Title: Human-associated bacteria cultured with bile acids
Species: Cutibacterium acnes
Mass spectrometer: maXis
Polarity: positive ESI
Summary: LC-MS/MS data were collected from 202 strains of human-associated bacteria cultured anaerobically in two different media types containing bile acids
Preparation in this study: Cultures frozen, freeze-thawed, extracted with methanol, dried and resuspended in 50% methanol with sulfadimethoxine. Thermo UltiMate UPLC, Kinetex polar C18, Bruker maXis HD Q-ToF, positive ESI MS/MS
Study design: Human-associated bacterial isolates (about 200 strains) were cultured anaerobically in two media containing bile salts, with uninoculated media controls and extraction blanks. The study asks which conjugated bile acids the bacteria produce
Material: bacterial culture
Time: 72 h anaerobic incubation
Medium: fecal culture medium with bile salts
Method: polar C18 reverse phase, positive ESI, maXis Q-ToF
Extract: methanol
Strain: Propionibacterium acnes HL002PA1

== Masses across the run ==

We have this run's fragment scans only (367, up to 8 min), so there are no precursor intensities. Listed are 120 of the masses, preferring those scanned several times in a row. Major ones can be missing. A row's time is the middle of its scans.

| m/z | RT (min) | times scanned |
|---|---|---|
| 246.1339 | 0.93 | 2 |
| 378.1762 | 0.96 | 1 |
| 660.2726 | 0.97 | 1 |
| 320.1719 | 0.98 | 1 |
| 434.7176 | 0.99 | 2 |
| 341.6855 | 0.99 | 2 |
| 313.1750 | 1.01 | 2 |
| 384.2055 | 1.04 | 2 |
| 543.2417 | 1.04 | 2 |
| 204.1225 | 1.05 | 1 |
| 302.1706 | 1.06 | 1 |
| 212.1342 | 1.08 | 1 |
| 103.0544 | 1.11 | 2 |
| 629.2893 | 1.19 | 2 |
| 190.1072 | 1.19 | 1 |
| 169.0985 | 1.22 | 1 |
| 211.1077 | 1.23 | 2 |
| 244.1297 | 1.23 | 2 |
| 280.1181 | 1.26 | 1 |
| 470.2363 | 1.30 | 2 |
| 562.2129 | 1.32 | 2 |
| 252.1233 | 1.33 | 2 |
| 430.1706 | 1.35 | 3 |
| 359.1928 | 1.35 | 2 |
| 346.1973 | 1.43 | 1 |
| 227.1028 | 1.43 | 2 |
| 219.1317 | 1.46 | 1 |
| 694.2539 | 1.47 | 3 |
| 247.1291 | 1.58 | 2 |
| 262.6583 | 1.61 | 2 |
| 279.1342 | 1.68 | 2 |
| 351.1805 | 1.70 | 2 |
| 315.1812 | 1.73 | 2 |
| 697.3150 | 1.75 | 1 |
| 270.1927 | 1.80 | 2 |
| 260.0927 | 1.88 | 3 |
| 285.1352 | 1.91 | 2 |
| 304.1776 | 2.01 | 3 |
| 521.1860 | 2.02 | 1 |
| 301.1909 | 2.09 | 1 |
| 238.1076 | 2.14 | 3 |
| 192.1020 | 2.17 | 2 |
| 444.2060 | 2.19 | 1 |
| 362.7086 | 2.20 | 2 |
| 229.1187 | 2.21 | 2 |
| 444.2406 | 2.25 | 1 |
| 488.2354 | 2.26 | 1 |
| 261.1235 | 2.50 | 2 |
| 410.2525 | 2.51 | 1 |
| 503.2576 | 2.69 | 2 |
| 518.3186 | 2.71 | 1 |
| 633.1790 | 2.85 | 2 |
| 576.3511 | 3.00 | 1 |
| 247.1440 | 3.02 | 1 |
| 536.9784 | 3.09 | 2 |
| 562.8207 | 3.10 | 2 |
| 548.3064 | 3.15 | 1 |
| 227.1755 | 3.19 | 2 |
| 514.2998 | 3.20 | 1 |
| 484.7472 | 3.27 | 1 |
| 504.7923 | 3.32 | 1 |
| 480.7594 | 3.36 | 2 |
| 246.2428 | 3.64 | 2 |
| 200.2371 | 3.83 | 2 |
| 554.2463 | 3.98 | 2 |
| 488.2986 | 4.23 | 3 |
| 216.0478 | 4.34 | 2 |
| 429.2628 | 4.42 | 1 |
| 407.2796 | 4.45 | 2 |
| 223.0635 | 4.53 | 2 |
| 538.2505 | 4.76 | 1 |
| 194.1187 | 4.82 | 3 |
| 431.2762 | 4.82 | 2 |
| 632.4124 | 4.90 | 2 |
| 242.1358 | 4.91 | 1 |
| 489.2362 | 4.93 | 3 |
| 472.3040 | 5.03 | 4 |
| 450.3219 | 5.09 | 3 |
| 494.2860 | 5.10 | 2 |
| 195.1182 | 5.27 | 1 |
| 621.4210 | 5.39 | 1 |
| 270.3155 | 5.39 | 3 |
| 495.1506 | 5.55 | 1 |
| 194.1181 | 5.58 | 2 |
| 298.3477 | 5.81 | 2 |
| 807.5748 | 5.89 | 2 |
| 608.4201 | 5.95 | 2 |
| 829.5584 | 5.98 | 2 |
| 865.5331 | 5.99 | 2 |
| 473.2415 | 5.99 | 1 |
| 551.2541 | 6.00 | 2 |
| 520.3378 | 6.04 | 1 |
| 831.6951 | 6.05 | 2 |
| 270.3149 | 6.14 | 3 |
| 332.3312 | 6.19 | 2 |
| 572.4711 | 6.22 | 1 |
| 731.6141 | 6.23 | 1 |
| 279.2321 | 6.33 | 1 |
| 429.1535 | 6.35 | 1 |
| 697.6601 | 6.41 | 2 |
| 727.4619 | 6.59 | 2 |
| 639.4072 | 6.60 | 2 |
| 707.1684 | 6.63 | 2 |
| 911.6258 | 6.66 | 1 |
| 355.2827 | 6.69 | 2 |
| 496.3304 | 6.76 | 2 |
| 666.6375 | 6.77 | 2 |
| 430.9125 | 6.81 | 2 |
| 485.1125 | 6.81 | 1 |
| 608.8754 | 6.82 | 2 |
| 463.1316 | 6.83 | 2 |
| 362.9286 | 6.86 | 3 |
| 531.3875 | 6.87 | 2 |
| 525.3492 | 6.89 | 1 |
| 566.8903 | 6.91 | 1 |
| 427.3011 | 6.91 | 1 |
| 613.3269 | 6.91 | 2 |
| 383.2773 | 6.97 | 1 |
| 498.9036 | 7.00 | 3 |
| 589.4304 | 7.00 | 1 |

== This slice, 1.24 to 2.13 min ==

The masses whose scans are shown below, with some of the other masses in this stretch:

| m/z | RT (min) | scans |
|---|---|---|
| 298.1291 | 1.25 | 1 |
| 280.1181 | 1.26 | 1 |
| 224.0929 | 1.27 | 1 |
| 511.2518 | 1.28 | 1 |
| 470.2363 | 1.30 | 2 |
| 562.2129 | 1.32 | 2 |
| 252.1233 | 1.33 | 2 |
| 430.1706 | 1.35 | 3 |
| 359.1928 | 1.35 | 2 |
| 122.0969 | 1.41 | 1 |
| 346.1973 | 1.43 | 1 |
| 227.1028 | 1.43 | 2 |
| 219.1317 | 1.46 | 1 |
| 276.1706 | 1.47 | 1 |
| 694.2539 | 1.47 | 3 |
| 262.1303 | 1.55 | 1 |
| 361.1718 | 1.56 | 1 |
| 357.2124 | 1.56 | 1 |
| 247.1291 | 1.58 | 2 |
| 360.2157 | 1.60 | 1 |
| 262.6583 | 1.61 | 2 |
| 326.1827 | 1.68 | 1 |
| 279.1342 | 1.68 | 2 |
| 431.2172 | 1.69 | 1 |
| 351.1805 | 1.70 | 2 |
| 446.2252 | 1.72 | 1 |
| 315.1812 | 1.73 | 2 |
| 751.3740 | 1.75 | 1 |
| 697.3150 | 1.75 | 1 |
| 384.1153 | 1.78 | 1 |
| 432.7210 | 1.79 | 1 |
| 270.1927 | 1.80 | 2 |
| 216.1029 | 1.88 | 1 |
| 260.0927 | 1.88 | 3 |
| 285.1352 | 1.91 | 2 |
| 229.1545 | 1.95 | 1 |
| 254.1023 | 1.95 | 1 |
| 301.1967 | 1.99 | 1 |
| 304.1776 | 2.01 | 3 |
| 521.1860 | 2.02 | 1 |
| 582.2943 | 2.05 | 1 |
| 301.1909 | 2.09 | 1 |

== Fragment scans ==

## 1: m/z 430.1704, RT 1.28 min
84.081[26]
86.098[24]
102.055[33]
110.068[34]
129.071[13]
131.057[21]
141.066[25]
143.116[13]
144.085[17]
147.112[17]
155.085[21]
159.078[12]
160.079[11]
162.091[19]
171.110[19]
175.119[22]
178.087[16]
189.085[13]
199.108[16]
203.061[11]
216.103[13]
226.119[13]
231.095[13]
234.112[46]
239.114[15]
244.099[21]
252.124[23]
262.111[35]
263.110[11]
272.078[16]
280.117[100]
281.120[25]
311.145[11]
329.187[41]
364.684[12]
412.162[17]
Ion formula C19H28NO10+; adduct and structure open. A better scan would help confirm this.

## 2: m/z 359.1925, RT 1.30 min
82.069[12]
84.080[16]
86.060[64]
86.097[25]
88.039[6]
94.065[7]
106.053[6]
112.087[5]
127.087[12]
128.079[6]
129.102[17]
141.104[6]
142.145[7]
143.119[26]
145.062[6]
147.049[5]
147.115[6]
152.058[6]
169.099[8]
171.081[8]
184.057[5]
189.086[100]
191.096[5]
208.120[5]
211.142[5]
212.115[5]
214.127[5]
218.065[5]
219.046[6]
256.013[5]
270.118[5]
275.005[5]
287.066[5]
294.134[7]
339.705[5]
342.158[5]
Ion formula probably C15H27N4O6+. A better scan would help confirm this. Confidence 0.78.
Peaks:
  84.080 = C5H10N+
  86.060 = C4H8NO+
  86.097 = C5H12N+
  88.039 = C3H6NO2+
  94.065 = C6H8N+
  112.087 = C5H10N3+
  127.087 = C6H11N2O+
  129.102 = C6H13N2O+
  171.081 = C12H11O+
  184.057 = C3H10N3O6+ (loss of C12H17N)
  189.086 = C7H13N2O4+ (loss of C8H14N2O2)
  218.065 = C8H12NO6+ (loss of C7H15N3)
Candidates for C15H26N4O6 [M+H]+, with the chance of each:
  8% CCC(C)C(NC(=O)CNC(=O)CNC(=O)C(C)NC(C)=O)C(=O)O (in silico)
  3% COC(=O)C(C)NC(=O)C(C)NC(=O)C(C)NC(=O)C(C)NC(C)=O
  89% not listed

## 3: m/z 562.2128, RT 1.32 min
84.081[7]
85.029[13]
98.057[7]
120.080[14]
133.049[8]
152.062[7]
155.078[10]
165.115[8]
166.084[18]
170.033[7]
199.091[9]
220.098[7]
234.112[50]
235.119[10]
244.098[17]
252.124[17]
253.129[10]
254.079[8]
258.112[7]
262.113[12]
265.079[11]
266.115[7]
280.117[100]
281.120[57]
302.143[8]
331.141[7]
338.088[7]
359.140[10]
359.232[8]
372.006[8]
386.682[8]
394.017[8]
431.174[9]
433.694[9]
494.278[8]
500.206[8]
Ion formula probably C24H36NO14+. A better scan would help confirm this. Confidence 0.72.
Peaks:
  84.081 = C5H10N+
  85.029 = C4H5O2+
  120.080 = C8H10N+
  133.049 = C5H9O4+
  234.112 = C13H16NO3+
  235.119 = C10H19O6+
  244.098 = C14H14NO3+
  252.124 = C13H18NO4+
  253.129 = C10H21O7+
  258.112 = C15H16NO3+
  280.117 = C14H18NO5+
  281.120 = C21H15N+•
  302.143 = C10H24NO9+
  338.088 = C15H16NO8+
  431.174 = C16H31O13+ (loss of C8H5NO)

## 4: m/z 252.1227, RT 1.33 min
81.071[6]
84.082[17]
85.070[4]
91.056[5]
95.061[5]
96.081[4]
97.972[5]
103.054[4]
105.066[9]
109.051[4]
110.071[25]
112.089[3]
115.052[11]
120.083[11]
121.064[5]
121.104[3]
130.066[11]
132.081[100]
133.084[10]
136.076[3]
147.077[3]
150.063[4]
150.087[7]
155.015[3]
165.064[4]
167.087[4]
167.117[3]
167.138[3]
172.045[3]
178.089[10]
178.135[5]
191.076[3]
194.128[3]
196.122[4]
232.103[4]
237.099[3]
Likely formula C13H17NO4 ([M+H]+, ion C13H18NO4+). Confidence 0.77.
Peaks:
  81.071 = C6H9+ (loss of C7H9NO4)
  103.054 = C8H7+ (loss of C5H11NO4)
  130.066 = C9H8N+ (loss of C4H10O4)
  132.081 = C9H10N+ (loss of C4H8O4)

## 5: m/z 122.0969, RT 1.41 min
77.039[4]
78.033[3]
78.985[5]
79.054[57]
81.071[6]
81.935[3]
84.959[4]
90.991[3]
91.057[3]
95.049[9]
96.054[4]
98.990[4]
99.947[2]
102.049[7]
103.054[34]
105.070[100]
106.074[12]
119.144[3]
Neutral losses: NH3 to 105.070. Tentative formulas, best first: C8H12N+, score 0.88. Under C8H12N+: assigned product ions: 105.070 C8H9+, 81.071 C6H9+, 79.054 C6H7+. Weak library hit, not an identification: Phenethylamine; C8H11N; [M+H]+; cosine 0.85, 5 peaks.

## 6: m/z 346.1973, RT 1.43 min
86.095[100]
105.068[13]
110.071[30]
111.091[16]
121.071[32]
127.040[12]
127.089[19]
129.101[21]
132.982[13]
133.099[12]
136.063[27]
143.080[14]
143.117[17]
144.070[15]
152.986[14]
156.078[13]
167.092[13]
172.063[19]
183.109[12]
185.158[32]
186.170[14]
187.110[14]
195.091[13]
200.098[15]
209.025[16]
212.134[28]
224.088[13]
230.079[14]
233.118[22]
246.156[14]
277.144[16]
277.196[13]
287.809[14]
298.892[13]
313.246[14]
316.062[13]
Ion formula probably C15H28N3O6+. A better scan would help confirm this.

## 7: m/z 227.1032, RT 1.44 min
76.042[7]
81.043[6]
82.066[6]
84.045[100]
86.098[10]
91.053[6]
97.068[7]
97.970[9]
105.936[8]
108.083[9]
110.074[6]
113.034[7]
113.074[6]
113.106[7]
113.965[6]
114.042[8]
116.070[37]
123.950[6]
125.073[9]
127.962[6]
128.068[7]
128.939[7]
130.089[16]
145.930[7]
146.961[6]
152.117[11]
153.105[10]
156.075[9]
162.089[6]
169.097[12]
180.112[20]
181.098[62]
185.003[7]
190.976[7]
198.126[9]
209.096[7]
Likely formula C10H14N2O4 ([M+H]+, ion C10H15N2O4+). Confidence 0.79. Class: Carboxylic acids and derivatives.
Peaks:
  84.045 = C4H6NO+ (loss of C6H9NO3)
  113.034 = C4H5N2O2+ (loss of C6H10O2)
  116.070 = C5H10NO2+ (loss of C5H5NO2)
  169.097 = C8H13N2O2+ (loss of C2H2O2)
  181.098 = C9H13N2O2+ (loss of CH2O2)

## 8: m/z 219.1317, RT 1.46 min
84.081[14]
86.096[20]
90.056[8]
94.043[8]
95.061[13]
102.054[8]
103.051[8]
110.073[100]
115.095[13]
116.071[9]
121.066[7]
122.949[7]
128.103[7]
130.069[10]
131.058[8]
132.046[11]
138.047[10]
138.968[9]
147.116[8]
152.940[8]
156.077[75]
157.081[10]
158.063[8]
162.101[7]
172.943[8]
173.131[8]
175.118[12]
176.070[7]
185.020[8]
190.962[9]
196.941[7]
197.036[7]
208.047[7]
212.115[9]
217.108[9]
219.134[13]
Low-mass fragments fit 102.054 C4H8NO2+, 86.096 C5H12N+. Commonly read as 86.096 (leucine or isoleucine immonium), though other structures fit. No confident formula. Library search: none.

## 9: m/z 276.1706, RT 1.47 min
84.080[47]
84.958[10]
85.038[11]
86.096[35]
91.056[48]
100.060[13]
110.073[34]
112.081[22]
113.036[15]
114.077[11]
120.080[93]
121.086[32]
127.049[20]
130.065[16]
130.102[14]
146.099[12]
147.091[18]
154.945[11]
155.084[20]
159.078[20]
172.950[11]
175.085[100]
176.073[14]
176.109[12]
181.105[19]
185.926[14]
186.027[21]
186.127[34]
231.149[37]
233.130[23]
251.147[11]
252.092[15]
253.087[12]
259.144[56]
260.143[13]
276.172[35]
Likely formula C15H21N3O2 ([M+H]+, ion C15H22N3O2+).

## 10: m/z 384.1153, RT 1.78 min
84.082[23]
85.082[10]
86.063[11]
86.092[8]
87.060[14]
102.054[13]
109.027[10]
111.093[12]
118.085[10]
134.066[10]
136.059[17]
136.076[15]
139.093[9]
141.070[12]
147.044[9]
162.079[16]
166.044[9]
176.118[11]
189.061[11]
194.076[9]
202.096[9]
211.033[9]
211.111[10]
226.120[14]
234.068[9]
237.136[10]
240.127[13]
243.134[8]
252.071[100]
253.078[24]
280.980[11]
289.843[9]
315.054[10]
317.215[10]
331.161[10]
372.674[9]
Tentatively S-N6-succinyladenosine, O=C(O)CC(Nc1ncnc2c1ncn2C1OC(CO)C(O)C1O)C(=O)O (C14H17N5O8, [M+H]+). Confidence 0.63.
Peaks:
  84.082 = C5H10N+
  102.054 = C4H8NO2+
  109.027 = C4H3N3O+•
  111.093 = C6H11N2+
  136.076 = C8H10NO+
  141.070 = C11H9+
  147.044 = C9H7O2+
  162.079 = C9H10N2O+•
  176.118 = C10H14N3+
  189.061 = C5H9N4O4+ (loss of C9H9NO4)
  194.076 = C5H12N3O5+ (loss of C9H6N2O3)
  202.096 = C11H12N3O+ (loss of C3H6N2O7)
  237.136 = C11H17N4O2+ (loss of C3HNO6)
  252.071 = C8H14NO8+ (loss of C6H4N4)
  253.078 = C6H13N4O7+ (loss of C8H5NO)
Candidates for C14H17N5O8 [M+H]+, with the chance of each:
  63% S-N6-succinyladenosine, O=C(O)CC(Nc1ncnc2c1ncn2C1OC(CO)C(O)C1O)C(=O)O
  37% not listed

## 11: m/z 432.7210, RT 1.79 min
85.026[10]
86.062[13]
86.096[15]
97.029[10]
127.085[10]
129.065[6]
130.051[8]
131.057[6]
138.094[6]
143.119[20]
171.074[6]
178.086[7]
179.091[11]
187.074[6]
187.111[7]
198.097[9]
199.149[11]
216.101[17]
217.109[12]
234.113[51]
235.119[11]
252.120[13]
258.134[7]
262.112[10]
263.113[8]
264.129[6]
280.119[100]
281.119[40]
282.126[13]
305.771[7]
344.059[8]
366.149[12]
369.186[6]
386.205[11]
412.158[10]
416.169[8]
Low-mass fragments fit 143.119 C7H15N2O+, 97.029 C5H5O2+, 86.096 C5H12N+. No confident formula. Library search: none.

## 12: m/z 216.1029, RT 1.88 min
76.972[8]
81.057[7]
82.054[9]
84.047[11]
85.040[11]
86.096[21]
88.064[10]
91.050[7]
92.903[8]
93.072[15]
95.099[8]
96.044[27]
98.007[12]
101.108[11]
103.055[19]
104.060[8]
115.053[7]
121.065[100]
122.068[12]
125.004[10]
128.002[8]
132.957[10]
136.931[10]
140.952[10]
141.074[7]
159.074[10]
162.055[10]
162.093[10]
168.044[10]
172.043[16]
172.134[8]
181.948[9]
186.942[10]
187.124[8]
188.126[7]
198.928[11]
Ion formula C13H14NO2+; adduct and structure open. A better scan would help confirm this.

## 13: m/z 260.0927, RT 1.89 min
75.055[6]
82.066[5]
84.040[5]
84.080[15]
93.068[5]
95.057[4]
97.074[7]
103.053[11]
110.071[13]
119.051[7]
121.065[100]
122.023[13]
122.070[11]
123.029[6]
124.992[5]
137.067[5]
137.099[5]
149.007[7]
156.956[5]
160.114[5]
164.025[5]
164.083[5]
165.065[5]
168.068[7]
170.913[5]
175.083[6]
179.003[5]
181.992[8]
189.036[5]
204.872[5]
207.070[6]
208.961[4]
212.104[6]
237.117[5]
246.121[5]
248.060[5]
Ion formula probably C14H14NO4+. Confidence 0.55.
Peaks:
  82.066 = C5H8N+ (loss of C9H6O4)
  103.053 = C8H7+ (loss of C6H7NO4)
  121.065 = C8H9O+ (loss of C6H5NO3)
  122.023 = C6H4NO2+ (loss of C8H10O2)

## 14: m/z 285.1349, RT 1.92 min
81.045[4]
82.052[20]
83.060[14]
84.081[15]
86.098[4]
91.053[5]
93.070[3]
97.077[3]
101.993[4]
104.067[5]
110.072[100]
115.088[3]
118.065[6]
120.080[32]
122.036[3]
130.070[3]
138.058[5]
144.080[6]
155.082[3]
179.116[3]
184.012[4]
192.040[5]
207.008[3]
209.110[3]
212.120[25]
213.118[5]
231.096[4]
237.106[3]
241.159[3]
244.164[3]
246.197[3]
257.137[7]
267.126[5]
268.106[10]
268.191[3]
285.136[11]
[M+H]+ of C15H16N4O2; a weak lead is CYCLO(-HIS-PHE), O=C1NC(Cc2cnc[nH]2)C(=O)NC1Cc1ccccc1 or something close to it. Confidence 0.64. Class: Carboxylic acids and derivatives.
Peaks:
  81.045 = C4H5N2+
  83.060 = C4H7N2+
  84.081 = C5H10N+
  118.065 = C8H8N+ (loss of C7H9N3O2)
  120.080 = C8H10N+ (loss of C7H7N3O2)
  144.080 = C10H10N+ (loss of C5H7N3O2)
  267.126 = C15H15N4O+ (loss of H2O)
  268.106 = C15H14N3O2+ (loss of NH3)
  285.136 = C15H17N4O2+ (precursor)

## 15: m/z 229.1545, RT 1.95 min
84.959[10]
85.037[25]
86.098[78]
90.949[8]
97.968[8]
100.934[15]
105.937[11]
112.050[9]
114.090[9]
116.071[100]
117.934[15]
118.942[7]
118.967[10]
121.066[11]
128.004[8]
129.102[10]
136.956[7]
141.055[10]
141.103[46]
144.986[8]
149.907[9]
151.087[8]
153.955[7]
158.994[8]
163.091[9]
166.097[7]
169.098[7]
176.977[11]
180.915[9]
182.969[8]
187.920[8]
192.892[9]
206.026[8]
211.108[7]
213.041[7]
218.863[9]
[M+H]+ of C11H20N2O3; a weak lead is H-Ile-Pro-OH, CCC(C)C(N)C(=O)N1CCCC1C(=O)O or something close to it. Confidence 0.56.
Peaks:
  116.071 = C5H10NO2+ (loss of C6H11NO)
  121.066 = C8H9O+
  129.102 = C6H13N2O+ (loss of C5H8O2)
  141.055 = C7H9O3+ (loss of C4H12N2)
  141.103 = C7H13N2O+ (loss of C4H8O2)
  151.087 = C8H11N2O+
  169.098 = C8H13N2O2+ (loss of C3H8O)
Candidates for C11H20N2O3 [M+H]+, with the chance of each:
  23% H-Ile-Pro-OH, CCC(C)C(N)C(=O)N1CCCC1C(=O)O
  5% Leucylproline, CC(C)CC(N)C(=O)N1CCCC1C(=O)O
  72% not listed

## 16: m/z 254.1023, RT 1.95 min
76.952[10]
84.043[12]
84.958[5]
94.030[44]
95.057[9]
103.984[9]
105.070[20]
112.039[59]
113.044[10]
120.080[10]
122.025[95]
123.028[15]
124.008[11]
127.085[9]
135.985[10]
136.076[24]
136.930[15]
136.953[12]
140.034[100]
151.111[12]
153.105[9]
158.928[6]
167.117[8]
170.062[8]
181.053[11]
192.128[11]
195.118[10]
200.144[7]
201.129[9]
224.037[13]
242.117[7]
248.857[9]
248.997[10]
Likely formula C12H15NO5 ([M+H]+, ion C12H16NO5+). Confidence 0.82.
Peaks:
  94.030 = C5H4NO+ (loss of C7H12O4)
  105.070 = C8H9+ (loss of C4H7NO5)
  112.039 = C5H6NO2+ (loss of C7H10O3)
  120.080 = C8H10N+ (loss of C4H6O5)
  122.025 = C6H4NO2+ (loss of C6H12O3)
  136.076 = C8H10NO+ (loss of C4H6O4)
  140.034 = C6H6NO3+ (loss of C6H10O2)
  151.111 = C10H15O+ (loss of C2HNO4)
  181.053 = C12H7NO+•

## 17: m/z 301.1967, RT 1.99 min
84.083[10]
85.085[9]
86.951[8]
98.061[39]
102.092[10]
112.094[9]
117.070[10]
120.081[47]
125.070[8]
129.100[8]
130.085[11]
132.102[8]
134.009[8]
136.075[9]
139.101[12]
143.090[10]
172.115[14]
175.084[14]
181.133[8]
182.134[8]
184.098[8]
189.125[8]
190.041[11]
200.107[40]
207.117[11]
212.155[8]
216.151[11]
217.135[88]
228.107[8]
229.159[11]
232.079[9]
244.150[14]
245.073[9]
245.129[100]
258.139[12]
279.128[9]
Low-mass fragments fit 117.070 C9H9+, 98.061 C5H8NO+. No confident formula. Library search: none.

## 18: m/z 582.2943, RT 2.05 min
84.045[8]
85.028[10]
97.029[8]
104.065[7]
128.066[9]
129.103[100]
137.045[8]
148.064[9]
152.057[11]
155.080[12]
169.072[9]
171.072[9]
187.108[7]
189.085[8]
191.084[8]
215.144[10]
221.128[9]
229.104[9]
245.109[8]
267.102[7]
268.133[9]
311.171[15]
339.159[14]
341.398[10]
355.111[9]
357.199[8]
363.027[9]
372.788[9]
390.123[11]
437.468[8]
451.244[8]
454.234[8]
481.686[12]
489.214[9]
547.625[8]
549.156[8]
Low-mass fragments fit 129.103 C6H13N2O+, 97.029 C5H5O2+, 85.028 C4H5O2+, 84.045 C4H6NO+. No confident formula. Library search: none.

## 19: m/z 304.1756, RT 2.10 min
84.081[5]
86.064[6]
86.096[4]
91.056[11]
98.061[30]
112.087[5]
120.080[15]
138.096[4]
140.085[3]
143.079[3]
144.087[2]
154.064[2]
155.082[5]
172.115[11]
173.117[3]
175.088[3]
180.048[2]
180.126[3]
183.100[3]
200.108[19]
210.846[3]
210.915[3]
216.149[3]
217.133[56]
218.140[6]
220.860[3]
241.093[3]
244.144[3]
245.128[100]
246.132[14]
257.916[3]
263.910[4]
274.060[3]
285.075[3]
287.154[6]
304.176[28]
[M+H]+ of C15H21N5O2; probably N=C(N)NCCCC1NC(=O)C(Cc2ccccc2)NC1=O or a near isomer. Confidence 0.73.
Peaks:
  84.081 = C5H10N+
  98.061 = C5H8NO+
  112.087 = C5H10N3+ (loss of C10H12N2O2)
  120.080 = C8H10N+ (loss of C7H12N4O2)
  155.082 = C7H11N2O2+ (loss of C8H11N3)
  200.108 = C13H14NO+ (loss of C2H8N4O)
  217.133 = C13H17N2O+ (loss of C2H5N3O)
  218.140 = C11H16N5+ (loss of C4H6O2)
  245.128 = C14H17N2O2+ (loss of CH5N3)
  304.176 = C15H22N5O2+ (precursor)

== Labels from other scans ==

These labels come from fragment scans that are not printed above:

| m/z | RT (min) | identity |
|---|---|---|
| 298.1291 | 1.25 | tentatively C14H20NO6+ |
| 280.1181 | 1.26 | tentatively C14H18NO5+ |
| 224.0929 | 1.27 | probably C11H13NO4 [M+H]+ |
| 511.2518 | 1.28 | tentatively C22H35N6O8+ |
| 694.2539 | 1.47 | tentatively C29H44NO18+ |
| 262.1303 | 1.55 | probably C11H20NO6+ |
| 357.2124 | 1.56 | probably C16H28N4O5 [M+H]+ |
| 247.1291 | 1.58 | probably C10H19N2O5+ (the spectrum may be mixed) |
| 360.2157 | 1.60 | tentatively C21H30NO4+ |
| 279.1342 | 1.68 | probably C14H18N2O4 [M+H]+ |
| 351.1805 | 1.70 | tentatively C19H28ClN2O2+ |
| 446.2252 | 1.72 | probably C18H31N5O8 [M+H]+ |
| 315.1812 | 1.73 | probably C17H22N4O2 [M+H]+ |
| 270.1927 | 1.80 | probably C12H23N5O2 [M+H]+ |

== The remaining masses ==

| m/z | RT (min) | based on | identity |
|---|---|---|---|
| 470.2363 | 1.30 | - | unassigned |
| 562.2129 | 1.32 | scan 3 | tentatively C24H36NO14+ |
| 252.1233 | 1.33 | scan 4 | probably C13H17NO4 [M+H]+ |
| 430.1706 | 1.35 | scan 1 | probably C19H28NO10+ |
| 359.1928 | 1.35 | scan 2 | tentatively C15H27N4O6+ |
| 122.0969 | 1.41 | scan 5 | unassigned |
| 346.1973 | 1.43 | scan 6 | tentatively C15H28N3O6+ |
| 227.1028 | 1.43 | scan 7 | probably C10H14N2O4 [M+H]+ |
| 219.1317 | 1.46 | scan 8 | unassigned |
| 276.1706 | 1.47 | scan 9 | probably C15H21N3O2 [M+H]+ |
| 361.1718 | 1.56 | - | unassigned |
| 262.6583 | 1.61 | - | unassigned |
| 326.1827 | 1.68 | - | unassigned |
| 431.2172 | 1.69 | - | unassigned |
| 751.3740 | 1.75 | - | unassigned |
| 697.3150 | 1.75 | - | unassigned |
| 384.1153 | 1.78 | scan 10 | tentatively S-N6-succinyladenosine, C14H17N5O8 [M+H]+ |
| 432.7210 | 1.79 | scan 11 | unassigned |
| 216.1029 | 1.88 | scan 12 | probably C13H14NO2+ |
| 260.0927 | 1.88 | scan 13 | tentatively C14H14NO4+ |
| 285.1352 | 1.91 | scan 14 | tentatively CYCLO(-HIS-PHE) or an isomer, C15H16N4O2 [M+H]+ |
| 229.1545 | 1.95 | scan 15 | tentatively H-Ile-Pro-OH or an isomer, C11H20N2O3 [M+H]+ |
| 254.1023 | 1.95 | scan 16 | probably C12H15NO5 [M+H]+ |
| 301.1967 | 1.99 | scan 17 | unassigned |
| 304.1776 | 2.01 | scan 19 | likely N=C(N)NCCCC1NC(=O)C(Cc2ccccc2)NC1=O or an isomer, C15H21N5O2 [M+H]+ |
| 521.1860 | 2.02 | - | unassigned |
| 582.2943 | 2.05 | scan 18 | unassigned |
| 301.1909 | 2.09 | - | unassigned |